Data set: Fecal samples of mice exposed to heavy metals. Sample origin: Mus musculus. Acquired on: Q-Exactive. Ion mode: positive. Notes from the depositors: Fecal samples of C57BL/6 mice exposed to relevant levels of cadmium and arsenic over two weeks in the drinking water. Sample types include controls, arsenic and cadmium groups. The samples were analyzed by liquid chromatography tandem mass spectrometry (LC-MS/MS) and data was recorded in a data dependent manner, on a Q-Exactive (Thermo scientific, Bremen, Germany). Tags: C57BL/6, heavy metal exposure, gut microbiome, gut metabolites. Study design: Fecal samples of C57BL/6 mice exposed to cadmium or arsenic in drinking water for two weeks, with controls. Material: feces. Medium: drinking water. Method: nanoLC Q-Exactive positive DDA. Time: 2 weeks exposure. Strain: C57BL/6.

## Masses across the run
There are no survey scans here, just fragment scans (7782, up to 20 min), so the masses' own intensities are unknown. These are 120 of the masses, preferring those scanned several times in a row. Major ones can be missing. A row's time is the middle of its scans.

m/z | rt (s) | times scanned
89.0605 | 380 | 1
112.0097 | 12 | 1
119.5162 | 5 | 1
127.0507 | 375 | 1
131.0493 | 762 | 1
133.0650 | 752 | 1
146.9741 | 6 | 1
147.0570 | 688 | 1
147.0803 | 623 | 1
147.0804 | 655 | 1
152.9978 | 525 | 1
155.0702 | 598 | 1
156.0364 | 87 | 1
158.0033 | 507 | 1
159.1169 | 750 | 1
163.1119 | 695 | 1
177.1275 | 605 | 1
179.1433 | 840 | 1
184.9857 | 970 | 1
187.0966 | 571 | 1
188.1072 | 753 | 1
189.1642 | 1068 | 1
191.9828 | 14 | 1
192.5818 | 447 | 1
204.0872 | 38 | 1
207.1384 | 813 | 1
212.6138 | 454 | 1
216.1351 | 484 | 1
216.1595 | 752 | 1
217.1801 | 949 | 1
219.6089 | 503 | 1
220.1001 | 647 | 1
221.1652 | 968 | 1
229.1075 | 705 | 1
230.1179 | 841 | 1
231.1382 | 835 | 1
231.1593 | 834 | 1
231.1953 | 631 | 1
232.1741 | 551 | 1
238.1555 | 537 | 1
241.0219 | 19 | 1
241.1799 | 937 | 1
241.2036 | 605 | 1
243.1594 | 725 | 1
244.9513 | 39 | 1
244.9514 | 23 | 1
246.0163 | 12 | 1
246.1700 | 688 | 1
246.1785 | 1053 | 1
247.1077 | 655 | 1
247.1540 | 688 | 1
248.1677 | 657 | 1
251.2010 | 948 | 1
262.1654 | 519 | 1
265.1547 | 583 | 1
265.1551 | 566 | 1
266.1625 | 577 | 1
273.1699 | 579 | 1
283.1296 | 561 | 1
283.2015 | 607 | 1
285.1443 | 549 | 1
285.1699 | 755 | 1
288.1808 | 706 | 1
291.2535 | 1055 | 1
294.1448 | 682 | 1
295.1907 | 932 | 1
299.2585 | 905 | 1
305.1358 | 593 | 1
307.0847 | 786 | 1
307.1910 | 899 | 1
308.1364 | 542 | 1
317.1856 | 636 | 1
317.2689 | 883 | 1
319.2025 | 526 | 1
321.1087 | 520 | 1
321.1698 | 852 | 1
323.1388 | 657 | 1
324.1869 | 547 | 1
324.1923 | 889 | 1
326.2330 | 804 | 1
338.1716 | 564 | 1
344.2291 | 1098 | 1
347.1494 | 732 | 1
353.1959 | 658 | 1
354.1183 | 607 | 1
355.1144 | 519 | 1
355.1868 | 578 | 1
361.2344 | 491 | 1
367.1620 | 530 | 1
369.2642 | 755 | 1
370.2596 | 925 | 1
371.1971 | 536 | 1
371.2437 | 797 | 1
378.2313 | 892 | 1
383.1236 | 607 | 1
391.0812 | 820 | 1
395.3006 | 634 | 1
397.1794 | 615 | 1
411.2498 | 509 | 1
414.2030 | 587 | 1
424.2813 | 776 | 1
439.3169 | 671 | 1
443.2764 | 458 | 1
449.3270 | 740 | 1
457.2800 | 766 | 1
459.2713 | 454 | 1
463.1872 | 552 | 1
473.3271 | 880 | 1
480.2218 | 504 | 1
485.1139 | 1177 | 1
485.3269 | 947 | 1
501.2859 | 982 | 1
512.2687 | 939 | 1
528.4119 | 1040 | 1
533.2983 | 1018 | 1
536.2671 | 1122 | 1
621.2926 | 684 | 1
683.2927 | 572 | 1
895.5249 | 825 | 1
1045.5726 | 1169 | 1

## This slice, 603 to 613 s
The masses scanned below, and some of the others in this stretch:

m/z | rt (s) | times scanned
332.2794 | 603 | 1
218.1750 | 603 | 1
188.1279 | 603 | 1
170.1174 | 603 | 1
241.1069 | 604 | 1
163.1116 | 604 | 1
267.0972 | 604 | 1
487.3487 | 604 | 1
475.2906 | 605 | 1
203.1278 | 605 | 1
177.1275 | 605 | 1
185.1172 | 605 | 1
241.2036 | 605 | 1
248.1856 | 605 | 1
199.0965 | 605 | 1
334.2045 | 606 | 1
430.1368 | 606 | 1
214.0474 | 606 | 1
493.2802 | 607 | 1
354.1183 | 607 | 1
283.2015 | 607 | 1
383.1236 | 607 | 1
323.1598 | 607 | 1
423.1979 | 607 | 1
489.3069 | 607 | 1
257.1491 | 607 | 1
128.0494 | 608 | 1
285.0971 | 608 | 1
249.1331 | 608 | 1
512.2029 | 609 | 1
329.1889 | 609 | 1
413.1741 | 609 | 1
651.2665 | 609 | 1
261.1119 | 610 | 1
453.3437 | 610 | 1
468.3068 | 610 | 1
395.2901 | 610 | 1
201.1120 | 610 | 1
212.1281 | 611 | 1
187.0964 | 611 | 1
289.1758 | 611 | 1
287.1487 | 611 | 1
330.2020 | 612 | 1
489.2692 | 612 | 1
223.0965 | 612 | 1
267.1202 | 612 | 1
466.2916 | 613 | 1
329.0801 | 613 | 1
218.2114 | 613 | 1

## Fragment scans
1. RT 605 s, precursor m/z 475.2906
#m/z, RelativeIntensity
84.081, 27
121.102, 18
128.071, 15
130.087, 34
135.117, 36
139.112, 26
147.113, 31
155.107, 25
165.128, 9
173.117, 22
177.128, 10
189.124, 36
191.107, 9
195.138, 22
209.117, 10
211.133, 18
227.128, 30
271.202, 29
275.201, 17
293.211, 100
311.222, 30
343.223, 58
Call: Fragments with one fitting formula: 147.113 C6H15N2O2+, 135.117 C10H15+, 121.102 C9H13+, 84.081 C5H10N+. Possible markers: 84.081 (lysine or pipecolate immonium).

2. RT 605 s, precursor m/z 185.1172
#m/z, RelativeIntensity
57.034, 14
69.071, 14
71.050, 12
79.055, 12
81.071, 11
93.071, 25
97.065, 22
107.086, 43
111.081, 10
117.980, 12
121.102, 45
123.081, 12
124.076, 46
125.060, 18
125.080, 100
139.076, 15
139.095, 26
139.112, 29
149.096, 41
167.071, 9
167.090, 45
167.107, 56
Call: Likely formula C10H16O3 ([M+H]+, ion C10H17O3+).
Fragment ions:
167.107 = C10H15O2+ (loss of H2O)
149.096 = C10H13O+ (loss of 2 H2O)
139.112 = C9H15O+ (loss of CH2O2)
139.076 = C8H11O2+ (loss of C2H6O)
125.060 = C7H9O2+ (loss of C3H8O)
123.081 = C8H11O+ (loss of C2H6O2)
121.102 = C9H13+ (loss of CH2O2 + H2O)
111.081 = C7H11O+ (loss of C3H6O2)
107.086 = C8H11+ (loss of C2H6O3)
97.065 = C6H9O+ (loss of C4H8O2)
93.071 = C7H9+ (loss of C3H8O3)
81.071 = C6H9+
79.055 = C6H7+
71.050 = C4H7O+
69.071 = C5H9+
57.034 = C3H5O+

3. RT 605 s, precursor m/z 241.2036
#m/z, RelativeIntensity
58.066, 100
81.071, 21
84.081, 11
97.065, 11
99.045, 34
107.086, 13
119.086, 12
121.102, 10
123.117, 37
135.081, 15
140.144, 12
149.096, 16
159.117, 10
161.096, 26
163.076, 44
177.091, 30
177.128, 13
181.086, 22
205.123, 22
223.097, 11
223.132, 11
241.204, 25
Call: Fragments with one fitting formula: 140.144 C9H18N+, 84.081 C5H10N+, 58.066 C3H8N+.

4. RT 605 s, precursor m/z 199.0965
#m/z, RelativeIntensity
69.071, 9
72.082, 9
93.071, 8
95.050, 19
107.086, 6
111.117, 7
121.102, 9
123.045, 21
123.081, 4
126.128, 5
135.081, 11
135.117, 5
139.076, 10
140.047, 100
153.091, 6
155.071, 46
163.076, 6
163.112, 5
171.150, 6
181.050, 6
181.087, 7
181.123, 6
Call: Likely formula C10H14O4 ([M+H]+, ion C10H15O4+). A better scan would help confirm this.
Fragment ions:
181.087 = C10H13O3+ (loss of H2O)
163.076 = C10H11O2+ (loss of 2 H2O)
155.071 = C8H11O3+ (loss of C2H4O)
153.091 = C9H13O2+ (loss of CH2O2)
140.047 = C7H8O3+•
139.076 = C8H11O2+ (loss of C2H4O2)
135.081 = C9H11O+ (loss of CH2O2 + H2O)
123.081 = C8H11O+ (loss of C2H4O3)
123.045 = C7H7O2+ (loss of C3H8O2)
121.102 = C9H13+ (loss of CH2O4)
111.117 = C8H15+ (loss of C2O4)
107.086 = C8H11+ (loss of C2H4O4)
95.050 = C6H7O+
93.071 = C7H9+
69.071 = C5H9+

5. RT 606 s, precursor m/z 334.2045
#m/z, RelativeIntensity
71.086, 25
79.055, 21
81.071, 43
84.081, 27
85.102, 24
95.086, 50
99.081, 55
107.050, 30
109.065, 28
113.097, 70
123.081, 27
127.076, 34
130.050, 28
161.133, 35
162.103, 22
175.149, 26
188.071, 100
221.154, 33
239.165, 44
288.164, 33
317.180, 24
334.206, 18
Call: Best ion formula, uncertain: C19H28NO4+.
Fragment ions:
334.206 = precursor
239.165 = C14H23O3+ (loss of C5H5NO)
221.154 = C14H21O2+
188.071 = C11H10NO2+
175.149 = C13H19+
161.133 = C12H17+
130.050 = C5H8NO3+
127.076 = C7H11O2+
123.081 = C8H11O+
113.097 = C7H13O+
109.065 = C7H9O+
107.050 = C7H7O+
99.081 = C6H11O+
95.086 = C7H11+
85.102 = C6H13+
84.081 = C5H10N+
81.071 = C6H9+
79.055 = C6H7+
71.086 = C5H11+

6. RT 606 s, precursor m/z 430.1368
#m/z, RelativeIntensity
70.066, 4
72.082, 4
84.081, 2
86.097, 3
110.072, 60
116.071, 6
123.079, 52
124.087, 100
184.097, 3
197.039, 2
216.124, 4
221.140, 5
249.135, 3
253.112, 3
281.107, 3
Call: Fragments with one fitting formula: 124.087 C6H10N3+, 116.071 C5H10NO2+, 110.072 C5H8N3+. Possible markers: 110.072 (histidine immonium).

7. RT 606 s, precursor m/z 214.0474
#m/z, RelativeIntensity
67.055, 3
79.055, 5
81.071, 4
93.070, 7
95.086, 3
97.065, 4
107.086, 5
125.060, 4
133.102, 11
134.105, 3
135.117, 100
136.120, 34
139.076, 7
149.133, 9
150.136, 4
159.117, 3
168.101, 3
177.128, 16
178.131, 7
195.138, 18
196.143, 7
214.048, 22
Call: Composition C10H9NNaO3+; not identified further. This ion alone may not settle the call. Much of the strong signal is not assigned to this ion.

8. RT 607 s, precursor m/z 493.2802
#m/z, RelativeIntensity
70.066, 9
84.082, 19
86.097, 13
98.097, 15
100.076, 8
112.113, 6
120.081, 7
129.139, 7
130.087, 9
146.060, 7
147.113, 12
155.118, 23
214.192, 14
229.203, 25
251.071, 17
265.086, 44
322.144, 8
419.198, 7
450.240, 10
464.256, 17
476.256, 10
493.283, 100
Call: [M+H]+ of C28H36N4O4; a weak lead is O=C1C2c3cc(ccc3OC2c2ccc(O)cc2)C2CC(O)=NCCCN1CCCCNCCCN2 or something close to it.
Fragment ions:
493.283 = precursor
476.256 = C28H34N3O4+ (loss of NH3)
464.256 = C27H34N3O4+ (loss of CH3N)
450.240 = C26H32N3O4+ (loss of C2H5N)
419.198 = C25H27N2O4+ (loss of C3H10N2)
322.144 = C20H20NO3+
265.086 = C17H13O3+
251.071 = C16H11O3+
229.203 = C11H25N4O+
214.192 = C11H24N3O+
155.118 = C8H15N2O+
147.113 = C6H15N2O2+
146.060 = C9H8NO+
130.087 = C6H12NO2+
129.139 = C7H17N2+
120.081 = C8H10N+
112.113 = C7H14N+
100.076 = C5H10NO+
98.097 = C6H12N+
86.097 = C5H12N+
84.082 = C5H10N+
70.066 = C4H8N+
Possible structures for C28H36N4O4 [M+H]+ (probability):
O=C1C2c3cc(ccc3OC2c2ccc(O)cc2)C2CC(O)=NCCCN1CCCCNCCCN2, p=0.35
O=C1CC2NCCCNCCCCN(CCCN1)C(=O)C=Cc1ccc(O)c(c1)Oc1ccc2cc1, p=0.12
O=C1CC2NCCCNCCCCN(CCCN1)C(=O)C1c3c(cccc32)OC1c1ccc(O)cc1, p=0.11
O=C1CC2NCCCCNCCCN(CCCN1)C(=O)C1c3cc2ccc3OC1c1ccc(O)cc1, p=0.06
something else, p=0.36

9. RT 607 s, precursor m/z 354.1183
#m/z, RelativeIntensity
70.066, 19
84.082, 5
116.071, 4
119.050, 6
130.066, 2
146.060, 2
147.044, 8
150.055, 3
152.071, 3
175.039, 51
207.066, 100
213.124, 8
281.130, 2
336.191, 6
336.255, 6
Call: Candidate ion formulas, none certain: C16H20NO8+, score 0.69. If C16H20NO8+: assigned product ions: 207.066 C11H11O4+, 175.039 C10H7O3+, 147.044 C9H7O2+, 119.050 C8H7O+.

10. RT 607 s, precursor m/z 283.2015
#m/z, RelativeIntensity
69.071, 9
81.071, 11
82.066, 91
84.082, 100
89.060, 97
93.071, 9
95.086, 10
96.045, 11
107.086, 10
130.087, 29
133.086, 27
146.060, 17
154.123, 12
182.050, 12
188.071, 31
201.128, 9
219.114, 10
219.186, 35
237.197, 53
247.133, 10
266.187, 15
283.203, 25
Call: Best ion formula, uncertain: C15H27N2O3+. A better scan would help confirm this.
Fragment ions:
283.203 = precursor
237.197 = C14H25N2O+ (loss of CH2O2)
219.186 = C14H23N2+ (loss of CH2O2 + H2O)
201.128 = C14H17O+
154.123 = C9H16NO+
146.060 = C9H8NO+
130.087 = C6H12NO2+
107.086 = C8H11+
96.045 = C5H6NO+
95.086 = C7H11+
93.071 = C7H9+
84.082 = C5H10N+
82.066 = C5H8N+
81.071 = C6H9+
69.071 = C5H9+

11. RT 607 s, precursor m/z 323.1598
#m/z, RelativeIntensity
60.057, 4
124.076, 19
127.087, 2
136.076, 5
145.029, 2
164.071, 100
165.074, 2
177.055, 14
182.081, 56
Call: Best ion formula, uncertain: C16H23N2O5+.
Fragment ions:
182.081 = C9H12NO3+
177.055 = C10H9O3+
164.071 = C9H10NO2+
136.076 = C8H10NO+
124.076 = C7H10NO+

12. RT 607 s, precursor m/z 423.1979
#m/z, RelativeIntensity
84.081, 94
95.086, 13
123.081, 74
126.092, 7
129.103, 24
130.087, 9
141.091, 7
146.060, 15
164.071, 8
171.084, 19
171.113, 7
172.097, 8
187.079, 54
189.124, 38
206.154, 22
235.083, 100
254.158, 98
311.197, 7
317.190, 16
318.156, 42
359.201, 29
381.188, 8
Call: Likely formula C18H34N2O5S2 ([M+H]+, ion C18H35N2O5S2+).
Fragment ions:
381.188 = C16H33N2O4S2+ (loss of C2H2O)
359.201 = C17H31N2O4S+ (loss of CH4OS)
318.156 = C15H28NO2S2+
317.190 = C15H29N2O3S+
311.197 = C16H27N2O4+
254.158 = C14H24NOS+
235.083 = C10H19O2S2+
206.154 = C13H20NO+
189.124 = C8H17N2O3+
187.079 = C9H15O2S+
172.097 = C8H14NO3+
171.113 = C8H15N2O2+
171.084 = C9H15OS+
164.071 = C9H10NO2+
146.060 = C9H8NO+
141.091 = C8H13O2+
130.087 = C6H12NO2+
129.103 = C6H13N2O+
126.092 = C7H12NO+
123.081 = C8H11O+
95.086 = C7H11+
84.081 = C5H10N+

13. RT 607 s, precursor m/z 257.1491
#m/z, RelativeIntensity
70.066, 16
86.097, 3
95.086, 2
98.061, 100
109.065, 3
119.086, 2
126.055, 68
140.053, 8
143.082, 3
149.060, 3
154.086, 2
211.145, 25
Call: Likely formula C12H20N2O4 ([M+H]+, ion C12H21N2O4+).
Fragment ions:
211.145 = C11H19N2O2+ (loss of CH2O2)
126.055 = C6H8NO2+
98.061 = C5H8NO+
70.066 = C4H8N+
Possible structures for C12H20N2O4 [M+H]+ (probability):
CCC(C)C(NC(=O)CN1CCCC1=O)C(=O)O, p=0.16
CCC(C)C(NC(=O)C1CCCN1C=O)C(=O)O (in silico), p=0.12
something else, p=0.72

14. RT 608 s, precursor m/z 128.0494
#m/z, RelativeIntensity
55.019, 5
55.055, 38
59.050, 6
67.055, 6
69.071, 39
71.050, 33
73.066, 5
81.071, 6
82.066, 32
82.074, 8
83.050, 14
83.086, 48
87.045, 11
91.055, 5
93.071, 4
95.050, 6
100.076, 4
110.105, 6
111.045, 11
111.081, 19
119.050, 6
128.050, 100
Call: Best ion formula, uncertain: C9H6N+. The call may need more than this one scan. Much of the strong signal is not assigned to this ion.

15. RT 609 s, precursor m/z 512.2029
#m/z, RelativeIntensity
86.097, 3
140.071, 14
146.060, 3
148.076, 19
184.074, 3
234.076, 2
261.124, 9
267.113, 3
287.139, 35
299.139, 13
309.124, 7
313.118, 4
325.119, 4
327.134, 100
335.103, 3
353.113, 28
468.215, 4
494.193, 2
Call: Best ion formula, uncertain: C26H30N3O8+.
Fragment ions:
468.215 = C25H30N3O6+ (loss of CO2)
353.113 = C19H17N2O5+
327.134 = C18H19N2O4+
309.124 = C18H17N2O3+
299.139 = C17H19N2O3+
287.139 = C16H19N2O3+
261.124 = C14H17N2O3+
148.076 = C9H10NO+
140.071 = C7H10NO2+

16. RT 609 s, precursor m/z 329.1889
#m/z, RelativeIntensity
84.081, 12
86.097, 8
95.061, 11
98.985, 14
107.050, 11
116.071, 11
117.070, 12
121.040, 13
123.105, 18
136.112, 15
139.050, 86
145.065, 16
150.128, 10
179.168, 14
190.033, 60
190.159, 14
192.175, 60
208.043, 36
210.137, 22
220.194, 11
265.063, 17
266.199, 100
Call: Candidate ion formulas, none certain: C16H29N2O3S+, score 0.65. Top candidate: [M+H]+ of C16H28N2O3S. If C16H29N2O3S+: peaks explained: 192.175 C13H22N+, 190.159 C13H20N+, 150.128 C10H16N+, 145.065 C10H9O+, 139.050 C6H7N2O2+, 136.112 C9H14N+, 121.040 C6H5N2O+, 117.070 C9H9+, 116.071 C5H10NO2+, 107.050 C7H7O+, 95.061 C5H7N2+, 86.097 C5H12N+, 84.081 C5H10N+.

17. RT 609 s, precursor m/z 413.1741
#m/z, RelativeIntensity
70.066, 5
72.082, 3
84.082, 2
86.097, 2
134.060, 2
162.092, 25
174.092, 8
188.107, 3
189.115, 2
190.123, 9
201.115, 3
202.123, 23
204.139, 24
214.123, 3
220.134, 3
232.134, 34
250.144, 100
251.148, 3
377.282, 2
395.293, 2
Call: Candidate ion formulas, none certain: C19H29N2O6S+, score 0.38; C22H26ClN4O2+, score 0.11. Fragments with one fitting formula: 70.066 C4H8N+.

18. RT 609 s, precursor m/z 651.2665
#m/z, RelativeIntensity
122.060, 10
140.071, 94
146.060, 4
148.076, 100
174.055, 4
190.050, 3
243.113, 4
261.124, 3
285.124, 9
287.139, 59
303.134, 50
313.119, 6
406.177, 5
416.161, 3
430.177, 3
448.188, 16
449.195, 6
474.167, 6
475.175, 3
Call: Likely formula C33H38N4O10 ([M+H]+, ion C33H39N4O10+).
Fragment ions:
474.167 = C26H24N3O6+
449.195 = C22H29N2O8+
448.188 = C25H26N3O5+
406.177 = C23H24N3O4+
313.119 = C17H17N2O4+
303.134 = C16H19N2O4+
287.139 = C16H19N2O3+
285.124 = C16H17N2O3+
174.055 = C10H8NO2+
148.076 = C9H10NO+
140.071 = C7H10NO2+
122.060 = C7H8NO+

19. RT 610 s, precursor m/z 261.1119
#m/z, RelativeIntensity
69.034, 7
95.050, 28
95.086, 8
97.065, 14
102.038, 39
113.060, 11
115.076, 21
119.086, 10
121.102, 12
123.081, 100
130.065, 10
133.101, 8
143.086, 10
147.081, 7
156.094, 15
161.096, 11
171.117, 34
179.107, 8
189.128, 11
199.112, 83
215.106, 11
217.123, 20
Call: Neutral losses: CO2 to 217.123, CH2O2 to 215.106. Fragments with one fitting formula: 171.117 C13H15+, 143.086 C11H11+, 133.101 C10H13+, 130.065 C9H8N+, 123.081 C8H11O+, 121.102 C9H13+, 119.086 C9H11+, 115.076 C6H11O2+, 113.060 C6H9O2+, 97.065 C6H9O+, 95.086 C7H11+, 95.050 C6H7O+, 69.034 C4H5O+.

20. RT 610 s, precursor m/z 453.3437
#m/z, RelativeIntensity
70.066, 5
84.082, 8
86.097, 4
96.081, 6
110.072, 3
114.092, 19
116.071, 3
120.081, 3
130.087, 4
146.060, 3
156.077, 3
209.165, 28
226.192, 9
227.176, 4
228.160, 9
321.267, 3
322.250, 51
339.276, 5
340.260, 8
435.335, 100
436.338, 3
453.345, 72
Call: [M+H]+ of C24H44N4O4; a weak lead is O=C1CCCCCNC(=O)CCCCCNC(=O)CCCCCNC(=O)CCCCCN1 or something close to it.
Fragment ions:
453.345 = precursor
435.335 = C24H43N4O3+ (loss of H2O)
340.260 = C18H34N3O3+
339.276 = C18H35N4O2+
322.250 = C18H32N3O2+
228.160 = C12H22NO3+
227.176 = C12H23N2O2+
226.192 = C12H24N3O+
209.165 = C12H21N2O+
114.092 = C6H12NO+
96.081 = C6H10N+
86.097 = C5H12N+
84.082 = C5H10N+
70.066 = C4H8N+
Possible structures for C24H44N4O4 [M+H]+ (probability):
O=C1CCCCCNC(=O)CCCCCNC(=O)CCCCCNC(=O)CCCCCN1, p=0.40
something else, p=0.60

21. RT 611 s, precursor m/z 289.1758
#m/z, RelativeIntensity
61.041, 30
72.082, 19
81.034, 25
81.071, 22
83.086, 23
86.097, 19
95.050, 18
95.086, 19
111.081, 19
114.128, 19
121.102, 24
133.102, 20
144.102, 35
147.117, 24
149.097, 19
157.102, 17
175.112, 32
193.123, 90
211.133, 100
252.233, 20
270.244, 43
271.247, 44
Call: Likely formula C13H24N2O5 ([M+H]+, ion C13H25N2O5+). A better scan would help confirm this.
Fragment ions:
211.133 = C12H19O3+ (loss of CH6N2O2)
193.123 = C12H17O2+
175.112 = C12H15O+
157.102 = C12H13+
149.097 = C10H13O+
147.117 = C11H15+
144.102 = C7H14NO2+
133.102 = C10H13+
121.102 = C9H13+
114.128 = C7H16N+
111.081 = C7H11O+
95.086 = C7H11+
95.050 = C6H7O+
86.097 = C5H12N+
83.086 = C6H11+
81.071 = C6H9+
81.034 = C5H5O+
72.082 = C4H10N+

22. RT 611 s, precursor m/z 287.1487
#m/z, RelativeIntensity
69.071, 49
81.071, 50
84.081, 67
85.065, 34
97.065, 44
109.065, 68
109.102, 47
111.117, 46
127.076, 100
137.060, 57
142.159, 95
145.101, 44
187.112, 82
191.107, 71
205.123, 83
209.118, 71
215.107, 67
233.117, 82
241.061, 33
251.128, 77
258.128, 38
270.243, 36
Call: Neutral losses: 2 H2O to 251.128, 3 H2O to 233.117, C6H8O6 to 111.117. Fragments with one fitting formula: 111.117 C8H15+, 109.102 C8H13+, 109.065 C7H9O+, 97.065 C6H9O+, 85.065 C5H9O+, 84.081 C5H10N+, 81.071 C6H9+, 69.071 C5H9+. Possible markers: 84.081 (lysine or pipecolate immonium).

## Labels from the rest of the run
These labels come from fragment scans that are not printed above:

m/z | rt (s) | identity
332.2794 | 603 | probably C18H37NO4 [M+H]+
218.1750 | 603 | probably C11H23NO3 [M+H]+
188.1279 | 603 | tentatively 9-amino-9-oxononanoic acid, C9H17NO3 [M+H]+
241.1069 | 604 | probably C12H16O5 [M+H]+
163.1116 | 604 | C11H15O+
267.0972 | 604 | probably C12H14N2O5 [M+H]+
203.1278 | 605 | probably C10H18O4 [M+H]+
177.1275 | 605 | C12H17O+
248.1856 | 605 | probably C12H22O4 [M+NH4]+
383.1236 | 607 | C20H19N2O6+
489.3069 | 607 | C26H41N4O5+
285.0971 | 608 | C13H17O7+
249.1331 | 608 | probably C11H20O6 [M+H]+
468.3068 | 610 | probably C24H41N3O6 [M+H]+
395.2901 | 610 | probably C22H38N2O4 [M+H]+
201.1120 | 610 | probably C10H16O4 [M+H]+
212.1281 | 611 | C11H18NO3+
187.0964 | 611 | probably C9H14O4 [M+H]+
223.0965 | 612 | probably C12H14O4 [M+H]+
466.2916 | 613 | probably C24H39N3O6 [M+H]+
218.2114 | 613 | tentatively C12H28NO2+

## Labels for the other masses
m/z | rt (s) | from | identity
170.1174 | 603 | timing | probably [M+H-H2O]+ of the molecule that gives 188.1279 (tentatively 9-amino-9-oxononanoic acid)
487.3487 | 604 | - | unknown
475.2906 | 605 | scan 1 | unknown
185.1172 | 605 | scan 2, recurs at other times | probably C10H16O3 [M+H]+ (perhaps background, or a peak's tail)
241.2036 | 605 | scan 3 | unknown
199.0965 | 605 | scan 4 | probably C10H14O4 [M+H]+
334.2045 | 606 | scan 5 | tentatively C19H28NO4+
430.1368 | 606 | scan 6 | unknown
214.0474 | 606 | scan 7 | probably C10H9NNaO3+ (the spectrum may be mixed)
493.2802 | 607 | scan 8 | tentatively O=C1C2c3cc(ccc3OC2c2ccc(O)cc2)C2CC(O)=NCCCN1CCCCNCCCN2 or an isomer, C28H36N4O4 [M+H]+
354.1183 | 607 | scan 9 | unknown
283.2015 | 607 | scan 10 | tentatively C15H27N2O3+
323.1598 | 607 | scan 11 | tentatively C16H23N2O5+
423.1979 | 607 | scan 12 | probably C18H34N2O5S2 [M+H]+
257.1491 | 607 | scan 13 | probably C12H20N2O4 [M+H]+
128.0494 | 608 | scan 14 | tentatively C9H6N+ (the spectrum may be mixed)
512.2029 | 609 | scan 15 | tentatively C26H30N3O8+
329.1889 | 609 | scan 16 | unknown
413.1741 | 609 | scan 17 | unknown
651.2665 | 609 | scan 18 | probably C33H38N4O10 [M+H]+
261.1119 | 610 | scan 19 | unknown
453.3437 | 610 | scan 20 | tentatively O=C1CCCCCNC(=O)CCCCCNC(=O)CCCCCNC(=O)CCCCCN1 or an isomer, C24H44N4O4 [M+H]+, usually a lab contaminant
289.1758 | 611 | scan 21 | probably C13H24N2O5 [M+H]+
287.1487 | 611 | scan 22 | unknown
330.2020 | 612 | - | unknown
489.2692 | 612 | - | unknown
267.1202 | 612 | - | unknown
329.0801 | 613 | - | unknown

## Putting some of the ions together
- At 603 s, 2 masses probably come from one molecule, tentatively 9-amino-9-oxononanoic acid (C9H17NO3): 188.1279 [M+H]+ and 170.1174 [M+H-H2O]+.